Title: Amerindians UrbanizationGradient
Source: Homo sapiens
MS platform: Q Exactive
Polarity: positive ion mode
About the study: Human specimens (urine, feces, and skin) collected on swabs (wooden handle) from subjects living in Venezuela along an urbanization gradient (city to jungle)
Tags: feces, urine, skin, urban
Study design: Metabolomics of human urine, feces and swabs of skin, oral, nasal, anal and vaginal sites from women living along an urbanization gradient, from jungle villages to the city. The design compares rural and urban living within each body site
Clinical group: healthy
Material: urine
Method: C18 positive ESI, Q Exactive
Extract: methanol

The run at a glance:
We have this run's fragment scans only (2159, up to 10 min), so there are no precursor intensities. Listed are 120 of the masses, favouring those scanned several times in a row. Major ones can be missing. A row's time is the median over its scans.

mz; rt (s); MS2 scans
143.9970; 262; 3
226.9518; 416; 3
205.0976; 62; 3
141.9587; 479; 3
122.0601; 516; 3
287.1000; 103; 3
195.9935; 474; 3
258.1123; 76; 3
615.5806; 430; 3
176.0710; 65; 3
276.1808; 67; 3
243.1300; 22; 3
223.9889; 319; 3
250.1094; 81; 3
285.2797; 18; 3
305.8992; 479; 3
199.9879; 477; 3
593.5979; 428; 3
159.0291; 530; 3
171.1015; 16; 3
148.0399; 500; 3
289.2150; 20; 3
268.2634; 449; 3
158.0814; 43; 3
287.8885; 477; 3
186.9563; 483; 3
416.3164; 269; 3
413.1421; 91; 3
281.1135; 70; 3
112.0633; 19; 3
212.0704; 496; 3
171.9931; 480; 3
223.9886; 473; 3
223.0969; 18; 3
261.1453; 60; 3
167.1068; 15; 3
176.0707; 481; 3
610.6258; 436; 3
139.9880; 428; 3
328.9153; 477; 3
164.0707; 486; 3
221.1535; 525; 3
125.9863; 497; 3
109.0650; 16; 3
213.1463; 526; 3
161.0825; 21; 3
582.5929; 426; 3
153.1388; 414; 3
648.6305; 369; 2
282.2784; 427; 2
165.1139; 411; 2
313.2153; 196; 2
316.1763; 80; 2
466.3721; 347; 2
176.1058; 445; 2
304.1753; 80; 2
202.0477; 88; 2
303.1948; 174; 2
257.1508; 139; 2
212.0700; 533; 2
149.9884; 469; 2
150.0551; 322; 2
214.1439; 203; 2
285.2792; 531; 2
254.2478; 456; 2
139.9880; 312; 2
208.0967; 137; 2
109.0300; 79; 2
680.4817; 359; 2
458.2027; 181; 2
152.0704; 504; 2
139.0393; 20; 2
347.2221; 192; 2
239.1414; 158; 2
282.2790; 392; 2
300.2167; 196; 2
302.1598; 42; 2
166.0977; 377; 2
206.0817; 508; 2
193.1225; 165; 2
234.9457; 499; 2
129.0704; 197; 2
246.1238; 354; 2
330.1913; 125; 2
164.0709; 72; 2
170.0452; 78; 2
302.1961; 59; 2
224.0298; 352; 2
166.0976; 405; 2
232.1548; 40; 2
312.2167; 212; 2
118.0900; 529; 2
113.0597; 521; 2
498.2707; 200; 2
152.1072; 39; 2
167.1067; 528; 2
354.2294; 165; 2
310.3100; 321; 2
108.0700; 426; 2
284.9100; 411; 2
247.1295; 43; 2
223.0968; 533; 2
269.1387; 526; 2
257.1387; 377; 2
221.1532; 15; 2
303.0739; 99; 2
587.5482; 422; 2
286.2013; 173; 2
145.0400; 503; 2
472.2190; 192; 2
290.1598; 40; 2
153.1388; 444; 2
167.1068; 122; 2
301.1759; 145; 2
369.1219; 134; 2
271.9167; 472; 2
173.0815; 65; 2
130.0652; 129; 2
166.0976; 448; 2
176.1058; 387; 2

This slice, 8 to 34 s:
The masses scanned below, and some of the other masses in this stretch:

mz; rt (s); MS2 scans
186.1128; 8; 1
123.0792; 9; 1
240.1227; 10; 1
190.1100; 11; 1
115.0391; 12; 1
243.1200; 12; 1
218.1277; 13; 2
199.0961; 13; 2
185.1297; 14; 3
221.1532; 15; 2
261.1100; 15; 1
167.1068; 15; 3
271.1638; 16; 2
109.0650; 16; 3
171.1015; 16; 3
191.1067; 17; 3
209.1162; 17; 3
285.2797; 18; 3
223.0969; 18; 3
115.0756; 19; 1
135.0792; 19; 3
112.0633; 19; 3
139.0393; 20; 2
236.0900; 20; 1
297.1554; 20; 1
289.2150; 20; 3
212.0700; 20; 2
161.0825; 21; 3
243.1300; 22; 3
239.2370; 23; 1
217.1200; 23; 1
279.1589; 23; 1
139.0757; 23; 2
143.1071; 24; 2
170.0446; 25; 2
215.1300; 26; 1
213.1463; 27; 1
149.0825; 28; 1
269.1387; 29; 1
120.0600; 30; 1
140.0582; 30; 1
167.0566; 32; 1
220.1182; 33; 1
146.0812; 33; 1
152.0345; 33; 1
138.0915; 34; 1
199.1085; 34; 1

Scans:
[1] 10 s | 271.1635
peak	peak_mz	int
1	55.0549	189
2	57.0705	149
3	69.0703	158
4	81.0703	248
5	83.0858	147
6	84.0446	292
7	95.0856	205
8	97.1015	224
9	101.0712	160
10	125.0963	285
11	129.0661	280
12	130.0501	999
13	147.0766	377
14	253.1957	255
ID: Tentatively the lipid FA 8:1 amide of glutamine (C13H22N2O4, [M+H]+). A better scan would help confirm this.
Fragment ions:
- m/z 147.0766 C5H11N2O3+ (C8H12O lost)
- m/z 130.0501 C5H8NO3+ (C8H15NO lost)
- m/z 129.0661 C5H9N2O2+ (C8H14O2 lost)
- m/z 125.0963 C8H13O+ (C5H10N2O3 lost)
- m/z 101.0712 C4H9N2O+ (C9H14O3 lost)
- m/z 97.1015 C7H13+ (C6H10N2O4 lost)
- m/z 95.0856 C7H11+ (C6H12N2O4 lost)
- m/z 84.0446 C4H6NO+ (C9H17NO3 lost)
- m/z 83.0858 C6H11+ (C7H12N2O4 lost)
- m/z 81.0703 C6H9+ (C7H14N2O4 lost)
- m/z 69.0703 C5H9+
- m/z 57.0705 C4H9+
- m/z 55.0549 C4H7+

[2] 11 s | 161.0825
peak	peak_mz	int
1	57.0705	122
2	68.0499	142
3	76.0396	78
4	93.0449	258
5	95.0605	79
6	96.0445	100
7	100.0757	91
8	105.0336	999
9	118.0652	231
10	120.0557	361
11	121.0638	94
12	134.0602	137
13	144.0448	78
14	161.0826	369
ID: Ion formula probably C8H9N4+.

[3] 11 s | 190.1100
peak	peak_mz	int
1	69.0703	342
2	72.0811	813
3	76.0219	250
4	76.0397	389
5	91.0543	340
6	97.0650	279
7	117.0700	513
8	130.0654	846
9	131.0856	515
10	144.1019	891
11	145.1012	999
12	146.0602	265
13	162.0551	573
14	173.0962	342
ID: Small ions: 145.1012 C11H13+, 131.0856 C10H11+, 130.0654 C9H8N+, 117.0700 C9H9+, 72.0811 C4H10N+, 69.0703 C5H9+. No confident formula. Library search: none.

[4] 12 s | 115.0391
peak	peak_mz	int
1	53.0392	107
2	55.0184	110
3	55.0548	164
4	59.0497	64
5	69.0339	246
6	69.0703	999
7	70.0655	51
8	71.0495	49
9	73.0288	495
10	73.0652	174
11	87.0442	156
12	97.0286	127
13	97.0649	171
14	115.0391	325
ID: C5H7O3+; most likely C5H6O3 as [M+H]+. No structure assigned.
Ranked candidates for C5H6O3 [M+H]+:
- 13% CC1=C(O)C(=O)CO1
- 4% 2,3,4-Pentanetrione, CC(=O)C(=O)C(C)=O
- 83% other
Fragment ions:
- m/z 115.0391 precursor
- m/z 97.0286 C5H5O2+ (H2O lost)
- m/z 87.0442 C4H7O2+ (CO lost)
- m/z 73.0288 C3H5O2+ (C2H2O lost)
- m/z 71.0495 C4H7O+ (CO2 lost)
- m/z 69.0339 C4H5O+ (CH2O2 lost)
- m/z 59.0497 C3H7O+ (C2O2 lost)
- m/z 55.0184 C3H3O+ (C2H4O2 lost)
- m/z 53.0392 C4H5+ (CH2O3 lost)

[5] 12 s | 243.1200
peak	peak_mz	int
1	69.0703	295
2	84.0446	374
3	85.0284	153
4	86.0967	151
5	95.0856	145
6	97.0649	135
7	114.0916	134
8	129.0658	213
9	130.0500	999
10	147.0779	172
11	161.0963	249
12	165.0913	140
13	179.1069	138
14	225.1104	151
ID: Mass differences fit H2O to 225.1104. Small ions: 86.0967 C5H12N+, 84.0446 C4H6NO+, 69.0703 C5H9+. No confident formula. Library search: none.

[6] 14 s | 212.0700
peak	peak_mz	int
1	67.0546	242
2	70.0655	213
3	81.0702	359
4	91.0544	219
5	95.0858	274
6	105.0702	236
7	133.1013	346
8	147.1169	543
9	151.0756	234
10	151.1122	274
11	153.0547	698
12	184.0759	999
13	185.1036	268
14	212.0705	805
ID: Mass differences fit CO to 184.0759. Small ions: 133.1013 C10H13+, 105.0702 C8H9+, 91.0544 C7H7+, 81.0702 C6H9+, 70.0655 C4H8N+, 67.0546 C5H7+. No confident formula. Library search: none.

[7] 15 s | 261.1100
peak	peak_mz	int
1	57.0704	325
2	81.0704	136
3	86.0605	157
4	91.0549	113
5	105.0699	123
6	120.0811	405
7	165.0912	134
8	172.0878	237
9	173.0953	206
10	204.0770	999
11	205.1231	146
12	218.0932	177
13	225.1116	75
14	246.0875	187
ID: Small ions: 120.0811 C8H10N+, 105.0699 C8H9+, 91.0549 C7H7+, 86.0605 C4H8NO+, 81.0704 C6H9+, 57.0704 C4H9+. No confident formula. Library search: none.

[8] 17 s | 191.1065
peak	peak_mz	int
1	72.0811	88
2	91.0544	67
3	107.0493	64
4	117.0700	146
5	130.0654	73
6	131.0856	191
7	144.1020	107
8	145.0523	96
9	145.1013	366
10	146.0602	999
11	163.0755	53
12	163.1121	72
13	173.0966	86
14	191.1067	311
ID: The ion is C12H15O2+. Much of the strong signal is not assigned to this ion.

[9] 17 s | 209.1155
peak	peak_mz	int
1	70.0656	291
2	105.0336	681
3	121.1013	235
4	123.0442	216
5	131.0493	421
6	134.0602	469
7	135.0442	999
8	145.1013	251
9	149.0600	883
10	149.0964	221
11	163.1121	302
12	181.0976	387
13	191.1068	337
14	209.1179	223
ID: Small ions: 145.1013 C11H13+, 121.1013 C9H13+, 70.0656 C4H8N+. No confident formula. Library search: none.

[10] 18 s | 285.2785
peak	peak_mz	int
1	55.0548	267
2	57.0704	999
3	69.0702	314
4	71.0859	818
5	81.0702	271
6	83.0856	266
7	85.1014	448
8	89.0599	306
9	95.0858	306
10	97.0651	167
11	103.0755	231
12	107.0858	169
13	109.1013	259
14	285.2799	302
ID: The ion is C18H37O2+.
Fragment ions:
- m/z 285.2799 precursor
- m/z 109.1013 C8H13+
- m/z 107.0858 C8H11+
- m/z 103.0755 C5H11O2+ (C13H26 lost)
- m/z 97.0651 C6H9O+
- m/z 95.0858 C7H11+
- m/z 85.1014 C6H13+
- m/z 83.0856 C6H11+
- m/z 81.0702 C6H9+
- m/z 71.0859 C5H11+
- m/z 69.0702 C5H9+
- m/z 57.0704 C4H9+
- m/z 55.0548 C4H7+

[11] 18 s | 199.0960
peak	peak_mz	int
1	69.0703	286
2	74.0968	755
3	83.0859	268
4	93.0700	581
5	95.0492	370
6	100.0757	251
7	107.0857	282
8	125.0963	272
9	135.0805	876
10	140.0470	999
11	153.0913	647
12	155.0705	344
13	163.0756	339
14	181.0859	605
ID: C10H15O4+; most likely C10H14O4 as [M+H]+. No structure assigned.
Fragment ions:
- m/z 181.0859 C10H13O3+ (H2O lost)
- m/z 163.0756 C10H11O2+ (2 H2O lost)
- m/z 155.0705 C8H11O3+ (C2H4O lost)
- m/z 153.0913 C9H13O2+ (CH2O2 lost)
- m/z 140.0470 C7H8O3+•
- m/z 135.0805 C9H11O+ (CH2O2 + H2O lost)
- m/z 125.0963 C8H13O+ (C2H2O3 lost)
- m/z 107.0857 C8H11+ (C2H4O4 lost)
- m/z 95.0492 C6H7O+ (C4H8O3 lost)
- m/z 93.0700 C7H9+ (C3H6O4 lost)
- m/z 83.0859 C6H11+ (C4H4O4 lost)
- m/z 69.0703 C5H9+ (C5H6O4 lost)

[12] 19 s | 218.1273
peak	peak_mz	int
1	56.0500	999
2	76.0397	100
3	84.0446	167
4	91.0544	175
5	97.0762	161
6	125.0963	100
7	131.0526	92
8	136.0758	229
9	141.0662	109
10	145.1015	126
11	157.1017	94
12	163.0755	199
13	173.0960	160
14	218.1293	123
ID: Noramidopyrine, CNc1c(C)n(C)n(-c2ccccc2)c1=O or a close isomer (C12H15N3O, [M+H]+).
Ranked candidates for C12H15N3O [M+H]+:
- 45% Noramidopyrine, CNc1c(C)n(C)n(-c2ccccc2)c1=O
- 55% other
Fragment ions:
- m/z 218.1293 precursor
- m/z 145.1015 C11H13+ (CH3N3O lost)
- m/z 136.0758 C8H10NO+ (C4H6N2 lost)
- m/z 125.0963 C8H13O+ (C4H3N3 lost)
- m/z 97.0762 C5H9N2+ (C7H7NO lost)
- m/z 91.0544 C7H7+ (C5H9N3O lost)
- m/z 84.0446 C4H6NO+ (C8H10N2 lost)
- m/z 56.0500 C3H6N+ (C9H10N2O lost)

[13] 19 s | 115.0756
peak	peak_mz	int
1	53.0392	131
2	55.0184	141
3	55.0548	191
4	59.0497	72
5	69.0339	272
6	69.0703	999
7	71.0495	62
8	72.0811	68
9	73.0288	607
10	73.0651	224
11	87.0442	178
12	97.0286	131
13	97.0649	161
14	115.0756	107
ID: The ion is C6H11O2+.
Fragment ions:
- m/z 115.0756 precursor
- m/z 97.0649 C6H9O+ (H2O lost)
- m/z 87.0442 C4H7O2+ (C2H4 lost)
- m/z 73.0651 C4H9O+ (C2H2O lost)
- m/z 73.0288 C3H5O2+ (C3H6 lost)
- m/z 71.0495 C4H7O+ (C2H4O lost)
- m/z 69.0703 C5H9+ (CH2O2 lost)
- m/z 69.0339 C4H5O+ (C2H6O lost)
- m/z 59.0497 C3H7O+ (C3H4O lost)
- m/z 55.0548 C4H7+ (C2H4O2 lost)
- m/z 55.0184 C3H3O+ (C3H8O lost)
- m/z 53.0392 C4H5+ (C2H6O2 lost)

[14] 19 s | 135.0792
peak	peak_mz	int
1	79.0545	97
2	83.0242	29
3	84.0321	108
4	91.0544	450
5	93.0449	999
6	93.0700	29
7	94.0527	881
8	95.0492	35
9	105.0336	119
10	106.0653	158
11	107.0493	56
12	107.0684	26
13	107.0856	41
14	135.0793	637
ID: Small ions: 106.0653 C7H8N+, 93.0449 C5H5N2+, 91.0544 C7H7+, 79.0545 C6H7+. No confident formula. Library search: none.

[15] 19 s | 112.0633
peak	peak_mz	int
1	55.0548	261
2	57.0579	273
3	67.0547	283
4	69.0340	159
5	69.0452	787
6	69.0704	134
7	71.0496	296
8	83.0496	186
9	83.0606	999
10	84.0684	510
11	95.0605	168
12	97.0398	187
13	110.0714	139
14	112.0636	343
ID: Mass differences fit CO to 84.0684. Small ions: 97.0398 C4H5N2O+, 95.0605 C5H7N2+, 83.0606 C4H7N2+, 83.0496 C5H7O+, 71.0496 C4H7O+, 69.0452 C3H5N2+, 69.0340 C4H5O+, 67.0547 C5H7+, 55.0548 C4H7+. No confident formula. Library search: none.

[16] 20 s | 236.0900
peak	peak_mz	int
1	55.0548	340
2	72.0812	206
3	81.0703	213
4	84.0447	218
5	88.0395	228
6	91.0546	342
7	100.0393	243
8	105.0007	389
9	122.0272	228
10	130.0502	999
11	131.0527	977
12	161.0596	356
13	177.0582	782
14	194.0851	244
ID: Small ions: 130.0502 C5H8NO3+, 100.0393 C4H6NO2+, 91.0546 C7H7+, 88.0395 C3H6NO2+, 84.0447 C4H6NO+, 81.0703 C6H9+, 72.0812 C4H10N+, 55.0548 C4H7+. No confident formula. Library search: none.

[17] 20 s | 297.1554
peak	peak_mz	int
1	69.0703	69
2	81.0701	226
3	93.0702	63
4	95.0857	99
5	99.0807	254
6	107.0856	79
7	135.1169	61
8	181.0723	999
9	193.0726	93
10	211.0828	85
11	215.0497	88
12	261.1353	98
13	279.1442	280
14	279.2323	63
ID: C13H21N4O4+; most likely C13H20N4O4 as [M+H]+. No structure assigned.
Ranked candidates for C13H20N4O4 [M+H]+:
- 14% 1-(5,6-dihydroxyhexyl)-3,7-dimethylpurine-2,6-dione, Cn1cnc2c1c(=O)n(CCCCC(O)CO)c(=O)n2C
- 5% 1-(4,5-dihydroxyhexyl)-3,7-dimethylpurine-2,6-dione, CC(O)C(O)CCCn1c(=O)c2c(ncn2C)n(C)c1=O
- 81% other
Fragment ions:
- m/z 279.1442 C13H19N4O3+ (H2O lost)
- m/z 261.1353 C13H17N4O2+ (2 H2O lost)
- m/z 211.0828 C8H11N4O3+ (C5H10O lost)
- m/z 193.0726 C8H9N4O2+ (C5H12O2 lost)
- m/z 181.0723 C7H9N4O2+ (C6H12O2 lost)
- m/z 135.1169 C10H15+ (C3H6N4O4 lost)
- m/z 107.0856 C8H11+ (C5H10N4O4 lost)
- m/z 99.0807 C6H11O+ (C7H10N4O3 lost)
- m/z 95.0857 C7H11+
- m/z 93.0702 C7H9+
- m/z 81.0701 C6H9+
- m/z 69.0703 C5H9+

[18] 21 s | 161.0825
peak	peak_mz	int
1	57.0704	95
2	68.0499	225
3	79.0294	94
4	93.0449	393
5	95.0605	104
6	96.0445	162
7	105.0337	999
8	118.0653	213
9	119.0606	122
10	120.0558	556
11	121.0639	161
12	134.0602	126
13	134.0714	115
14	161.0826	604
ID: Ion formula probably C8H9N4+.
Fragment ions:
- m/z 161.0826 precursor
- m/z 134.0714 C7H8N3+ (HCN lost)
- m/z 121.0639 C6H7N3+•
- m/z 120.0558 C6H6N3+ (C2H3N lost)
- m/z 119.0606 C7H7N2+ (CH2N2 lost)
- m/z 95.0605 C5H7N2+ (C3H2N2 lost)
- m/z 93.0449 C5H5N2+ (C3H4N2 lost)
- m/z 79.0294 C4H3N2+ (C4H6N2 lost)
- m/z 68.0499 C4H6N+ (C4H3N3 lost)

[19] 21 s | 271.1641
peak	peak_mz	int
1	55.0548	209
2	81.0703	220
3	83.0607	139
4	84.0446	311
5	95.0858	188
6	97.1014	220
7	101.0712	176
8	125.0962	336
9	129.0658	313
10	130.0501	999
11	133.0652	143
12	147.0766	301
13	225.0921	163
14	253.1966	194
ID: Tentatively the lipid FA 8:1 amide of glutamine (C13H22N2O4, [M+H]+). A better scan would help confirm this.
Fragment ions:
- m/z 147.0766 C5H11N2O3+ (C8H12O lost)
- m/z 133.0652 C9H9O+
- m/z 130.0501 C5H8NO3+ (C8H15NO lost)
- m/z 129.0658 C5H9N2O2+ (C8H14O2 lost)
- m/z 125.0962 C8H13O+ (C5H10N2O3 lost)
- m/z 101.0712 C4H9N2O+ (C9H14O3 lost)
- m/z 97.1014 C7H13+ (C6H10N2O4 lost)
- m/z 95.0858 C7H11+ (C6H12N2O4 lost)
- m/z 84.0446 C4H6NO+ (C9H17NO3 lost)
- m/z 83.0607 C4H7N2+ (C9H16O4 lost)
- m/z 81.0703 C6H9+ (C7H14N2O4 lost)
- m/z 55.0548 C4H7+

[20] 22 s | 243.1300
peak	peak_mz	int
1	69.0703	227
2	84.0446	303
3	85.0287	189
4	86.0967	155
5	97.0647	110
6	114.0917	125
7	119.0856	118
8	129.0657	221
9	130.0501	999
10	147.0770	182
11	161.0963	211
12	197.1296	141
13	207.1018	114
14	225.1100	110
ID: Small ions: 114.0917 C6H12NO+, 86.0967 C5H12N+, 69.0703 C5H9+. No confident formula. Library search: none.

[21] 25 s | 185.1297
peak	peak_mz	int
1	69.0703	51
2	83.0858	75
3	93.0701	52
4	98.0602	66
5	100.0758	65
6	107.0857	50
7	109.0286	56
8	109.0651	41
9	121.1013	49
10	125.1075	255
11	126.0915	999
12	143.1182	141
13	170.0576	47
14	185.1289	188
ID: C9H17N2O2+; most likely C9H16N2O2 as [M+H]+. No structure assigned.
Ranked candidates for C9H16N2O2 [M+H]+:
- 36% N-[3-(2-oxopyrrolidin-1-yl)propyl]acetamide, CC(=O)NCCCN1CCCC1=O
- 64% other
Fragment ions:
- m/z 185.1289 precursor
- m/z 143.1182 C7H15N2O+ (C2H2O lost)
- m/z 126.0915 C7H12NO+ (C2H5NO lost)
- m/z 125.1075 C7H13N2+ (C2H4O2 lost)
- m/z 109.0651 C7H9O+ (C2H8N2O lost)
- m/z 107.0857 C8H11+ (CH6N2O2 lost)
- m/z 100.0758 C5H10NO+ (C4H7NO lost)
- m/z 98.0602 C5H8NO+ (C4H9NO lost)
- m/z 93.0701 C7H9+ (C2H8N2O2 lost)
- m/z 83.0858 C6H11+ (C3H6N2O2 lost)
- m/z 69.0703 C5H9+ (C4H8N2O2 lost)

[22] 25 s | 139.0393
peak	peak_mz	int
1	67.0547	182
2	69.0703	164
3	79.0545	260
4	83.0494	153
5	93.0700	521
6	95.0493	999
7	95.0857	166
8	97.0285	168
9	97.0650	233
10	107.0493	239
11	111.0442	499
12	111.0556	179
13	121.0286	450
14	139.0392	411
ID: The ion is C7H7O3+.
Fragment ions:
- m/z 139.0392 precursor
- m/z 121.0286 C7H5O2+ (H2O lost)
- m/z 111.0442 C6H7O2+ (CO lost)
- m/z 97.0285 C5H5O2+ (C2H2O lost)
- m/z 95.0493 C6H7O+ (CO2 lost)
- m/z 83.0494 C5H7O+ (C2O2 lost)
- m/z 67.0547 C5H7+ (C2O3 lost)

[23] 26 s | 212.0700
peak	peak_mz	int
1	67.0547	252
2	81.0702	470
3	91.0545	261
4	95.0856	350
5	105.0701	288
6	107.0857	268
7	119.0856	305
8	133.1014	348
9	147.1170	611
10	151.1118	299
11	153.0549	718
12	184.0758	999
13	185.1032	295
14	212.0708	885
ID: Mass differences fit CO to 184.0758. Small ions: 133.1014 C10H13+, 119.0856 C9H11+, 105.0701 C8H9+, 91.0545 C7H7+, 81.0702 C6H9+, 67.0547 C5H7+. No confident formula. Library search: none.

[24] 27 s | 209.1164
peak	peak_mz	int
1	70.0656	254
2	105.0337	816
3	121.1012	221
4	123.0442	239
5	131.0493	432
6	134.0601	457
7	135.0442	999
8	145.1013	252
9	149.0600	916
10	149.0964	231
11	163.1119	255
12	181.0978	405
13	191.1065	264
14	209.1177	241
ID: Mass differences fit H2O to 191.1065, CH2O2 to 163.1119, C2H4O2 to 149.0964, CH2O2 + H2O to 145.1013. Small ions: 149.0964 C10H13O+, 145.1013 C11H13+, 121.1012 C9H13+, 70.0656 C4H8N+. No confident formula. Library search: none.

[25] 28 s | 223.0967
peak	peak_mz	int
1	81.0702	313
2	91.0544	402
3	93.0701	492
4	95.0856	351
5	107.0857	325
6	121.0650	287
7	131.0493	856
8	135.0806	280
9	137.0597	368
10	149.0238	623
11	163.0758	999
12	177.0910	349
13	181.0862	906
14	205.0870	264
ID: The ion is C12H15O4+. Possibly formed in the source.
Fragment ions:
- m/z 205.0870 C12H13O3+ (H2O lost)
- m/z 181.0862 C10H13O3+ (C2H2O lost)
- m/z 177.0910 C11H13O2+ (CH2O2 lost)
- m/z 163.0758 C10H11O2+ (C2H4O2 lost)
- m/z 149.0238 C8H5O3+ (C4H10O lost)
- m/z 137.0597 C8H9O2+ (C4H6O2 lost)
- m/z 135.0806 C9H11O+ (C3H4O3 lost)
- m/z 131.0493 C9H7O+ (C3H8O3 lost)
- m/z 121.0650 C8H9O+ (C4H6O3 lost)
- m/z 107.0857 C8H11+ (C4H4O4 lost)
- m/z 95.0856 C7H11+ (C5H4O4 lost)
- m/z 93.0701 C7H9+ (C5H6O4 lost)
- m/z 91.0544 C7H7+ (C5H8O4 lost)
- m/z 81.0702 C6H9+ (C6H6O4 lost)

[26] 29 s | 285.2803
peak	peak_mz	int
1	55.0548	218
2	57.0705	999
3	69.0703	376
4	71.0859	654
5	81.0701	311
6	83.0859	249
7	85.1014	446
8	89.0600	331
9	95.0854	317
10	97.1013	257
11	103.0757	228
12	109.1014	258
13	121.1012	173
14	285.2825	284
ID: Tentatively the lipid FA 16:0 ethyl ester (C18H36O2, [M+H]+).
Fragment ions:
- m/z 285.2825 precursor
- m/z 121.1012 C9H13+
- m/z 109.1014 C8H13+
- m/z 103.0757 C5H11O2+ (C13H26 lost)
- m/z 97.1013 C7H13+ (C11H24O2 lost)
- m/z 95.0854 C7H11+
- m/z 85.1014 C6H13+
- m/z 83.0859 C6H11+
- m/z 81.0701 C6H9+
- m/z 71.0859 C5H11+
- m/z 69.0703 C5H9+
- m/z 57.0705 C4H9+
- m/z 55.0548 C4H7+

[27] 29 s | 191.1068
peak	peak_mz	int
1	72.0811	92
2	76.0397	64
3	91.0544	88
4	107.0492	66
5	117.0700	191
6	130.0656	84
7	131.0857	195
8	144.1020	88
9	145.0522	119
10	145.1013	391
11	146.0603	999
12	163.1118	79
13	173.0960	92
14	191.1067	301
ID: The ion is C12H15O2+. Much of the strong signal is not assigned to this ion.

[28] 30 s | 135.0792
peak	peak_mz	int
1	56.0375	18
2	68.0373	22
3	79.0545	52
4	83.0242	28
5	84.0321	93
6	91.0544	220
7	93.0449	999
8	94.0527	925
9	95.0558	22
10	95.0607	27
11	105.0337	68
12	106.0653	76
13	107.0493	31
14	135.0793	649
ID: Small ions: 106.0653 C7H8N+, 93.0449 C5H5N2+, 91.0544 C7H7+, 79.0545 C6H7+. No confident formula. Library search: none.

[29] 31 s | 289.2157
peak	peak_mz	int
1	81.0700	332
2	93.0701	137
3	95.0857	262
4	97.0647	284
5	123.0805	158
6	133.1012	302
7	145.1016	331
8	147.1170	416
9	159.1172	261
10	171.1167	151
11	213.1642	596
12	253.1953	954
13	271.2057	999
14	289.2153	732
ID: C19H29O2+; most likely C19H28O2 as [M+H]+. No structure assigned.
Ranked candidates for C19H28O2 [M+H]+:
- 12% Dehydroepiandrosterone, CC12CCC3C(CC=C4CC(O)CCC43C)C1CCC2=O
- 7% CC12CCC3C(CCC4=CCC(O)CC43C)C1CCC2=O
- 81% other
Fragment ions:
- m/z 289.2153 precursor
- m/z 271.2057 C19H27O+ (H2O lost)
- m/z 253.1953 C19H25+ (2 H2O lost)
- m/z 213.1642 C16H21+ (C3H8O2 lost)
- m/z 171.1167 C13H15+ (C6H14O2 lost)
- m/z 159.1172 C12H15+ (C7H14O2 lost)
- m/z 147.1170 C11H15+ (C8H14O2 lost)
- m/z 145.1016 C11H13+ (C8H16O2 lost)
- m/z 133.1012 C10H13+ (C9H16O2 lost)
- m/z 123.0805 C8H11O+ (C11H18O lost)
- m/z 97.0647 C6H9O+ (C13H20O lost)
- m/z 95.0857 C7H11+ (C12H18O2 lost)
- m/z 93.0701 C7H9+ (C12H20O2 lost)
- m/z 81.0700 C6H9+

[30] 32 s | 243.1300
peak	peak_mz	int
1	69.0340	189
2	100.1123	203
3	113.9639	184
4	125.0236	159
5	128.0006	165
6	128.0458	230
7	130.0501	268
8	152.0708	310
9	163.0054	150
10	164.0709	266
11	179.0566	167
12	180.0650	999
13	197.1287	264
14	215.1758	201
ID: Small ions: 100.1123 C6H14N+. No confident formula. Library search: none.

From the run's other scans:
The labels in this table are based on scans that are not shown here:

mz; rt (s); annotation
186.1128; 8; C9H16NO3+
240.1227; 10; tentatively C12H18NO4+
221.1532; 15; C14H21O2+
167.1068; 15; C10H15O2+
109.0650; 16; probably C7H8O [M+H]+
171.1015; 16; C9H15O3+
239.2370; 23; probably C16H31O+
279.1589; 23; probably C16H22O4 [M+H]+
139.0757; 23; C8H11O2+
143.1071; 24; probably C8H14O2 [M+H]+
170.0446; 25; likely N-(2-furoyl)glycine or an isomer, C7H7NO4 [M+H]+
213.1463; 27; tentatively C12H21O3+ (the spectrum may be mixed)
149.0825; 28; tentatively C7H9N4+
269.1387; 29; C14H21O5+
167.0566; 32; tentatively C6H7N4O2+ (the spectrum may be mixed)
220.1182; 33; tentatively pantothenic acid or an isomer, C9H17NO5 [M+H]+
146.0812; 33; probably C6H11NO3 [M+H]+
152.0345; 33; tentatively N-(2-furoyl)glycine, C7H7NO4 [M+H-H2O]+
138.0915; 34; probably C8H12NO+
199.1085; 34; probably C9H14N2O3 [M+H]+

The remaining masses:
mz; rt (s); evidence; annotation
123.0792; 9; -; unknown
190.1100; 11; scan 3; unknown
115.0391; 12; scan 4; probably C5H6O3 [M+H]+
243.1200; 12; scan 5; unknown
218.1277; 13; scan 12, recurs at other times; Noramidopyrine or an isomer, C12H15N3O [M+H]+ (perhaps background, or a peak's tail)
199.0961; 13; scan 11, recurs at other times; probably C10H14O4 [M+H]+ (perhaps background, or a peak's tail)
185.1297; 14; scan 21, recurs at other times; probably C9H16N2O2 [M+H]+ (perhaps background, or a peak's tail)
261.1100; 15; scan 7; unknown
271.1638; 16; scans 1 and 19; tentatively FA 8:1 amide of glutamine, C13H22N2O4 [M+H]+
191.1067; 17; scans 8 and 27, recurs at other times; probably C12H15O2+ (the spectrum may be mixed) (perhaps background, or a peak's tail)
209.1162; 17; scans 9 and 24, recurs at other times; unknown (perhaps background, or a peak's tail)
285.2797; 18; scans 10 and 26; tentatively FA 16:0 ethyl ester, C18H36O2 [M+H]+
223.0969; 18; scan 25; C12H15O4+
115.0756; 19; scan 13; C6H11O2+
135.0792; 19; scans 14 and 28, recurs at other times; unknown (perhaps background, or a peak's tail)
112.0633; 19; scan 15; unknown
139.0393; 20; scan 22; C7H7O3+
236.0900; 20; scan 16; unknown
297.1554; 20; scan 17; probably C13H20N4O4 [M+H]+
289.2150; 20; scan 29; probably C19H28O2 [M+H]+
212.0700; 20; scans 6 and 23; unknown
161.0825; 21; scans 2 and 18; tentatively C8H9N4+
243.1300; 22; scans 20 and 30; unknown
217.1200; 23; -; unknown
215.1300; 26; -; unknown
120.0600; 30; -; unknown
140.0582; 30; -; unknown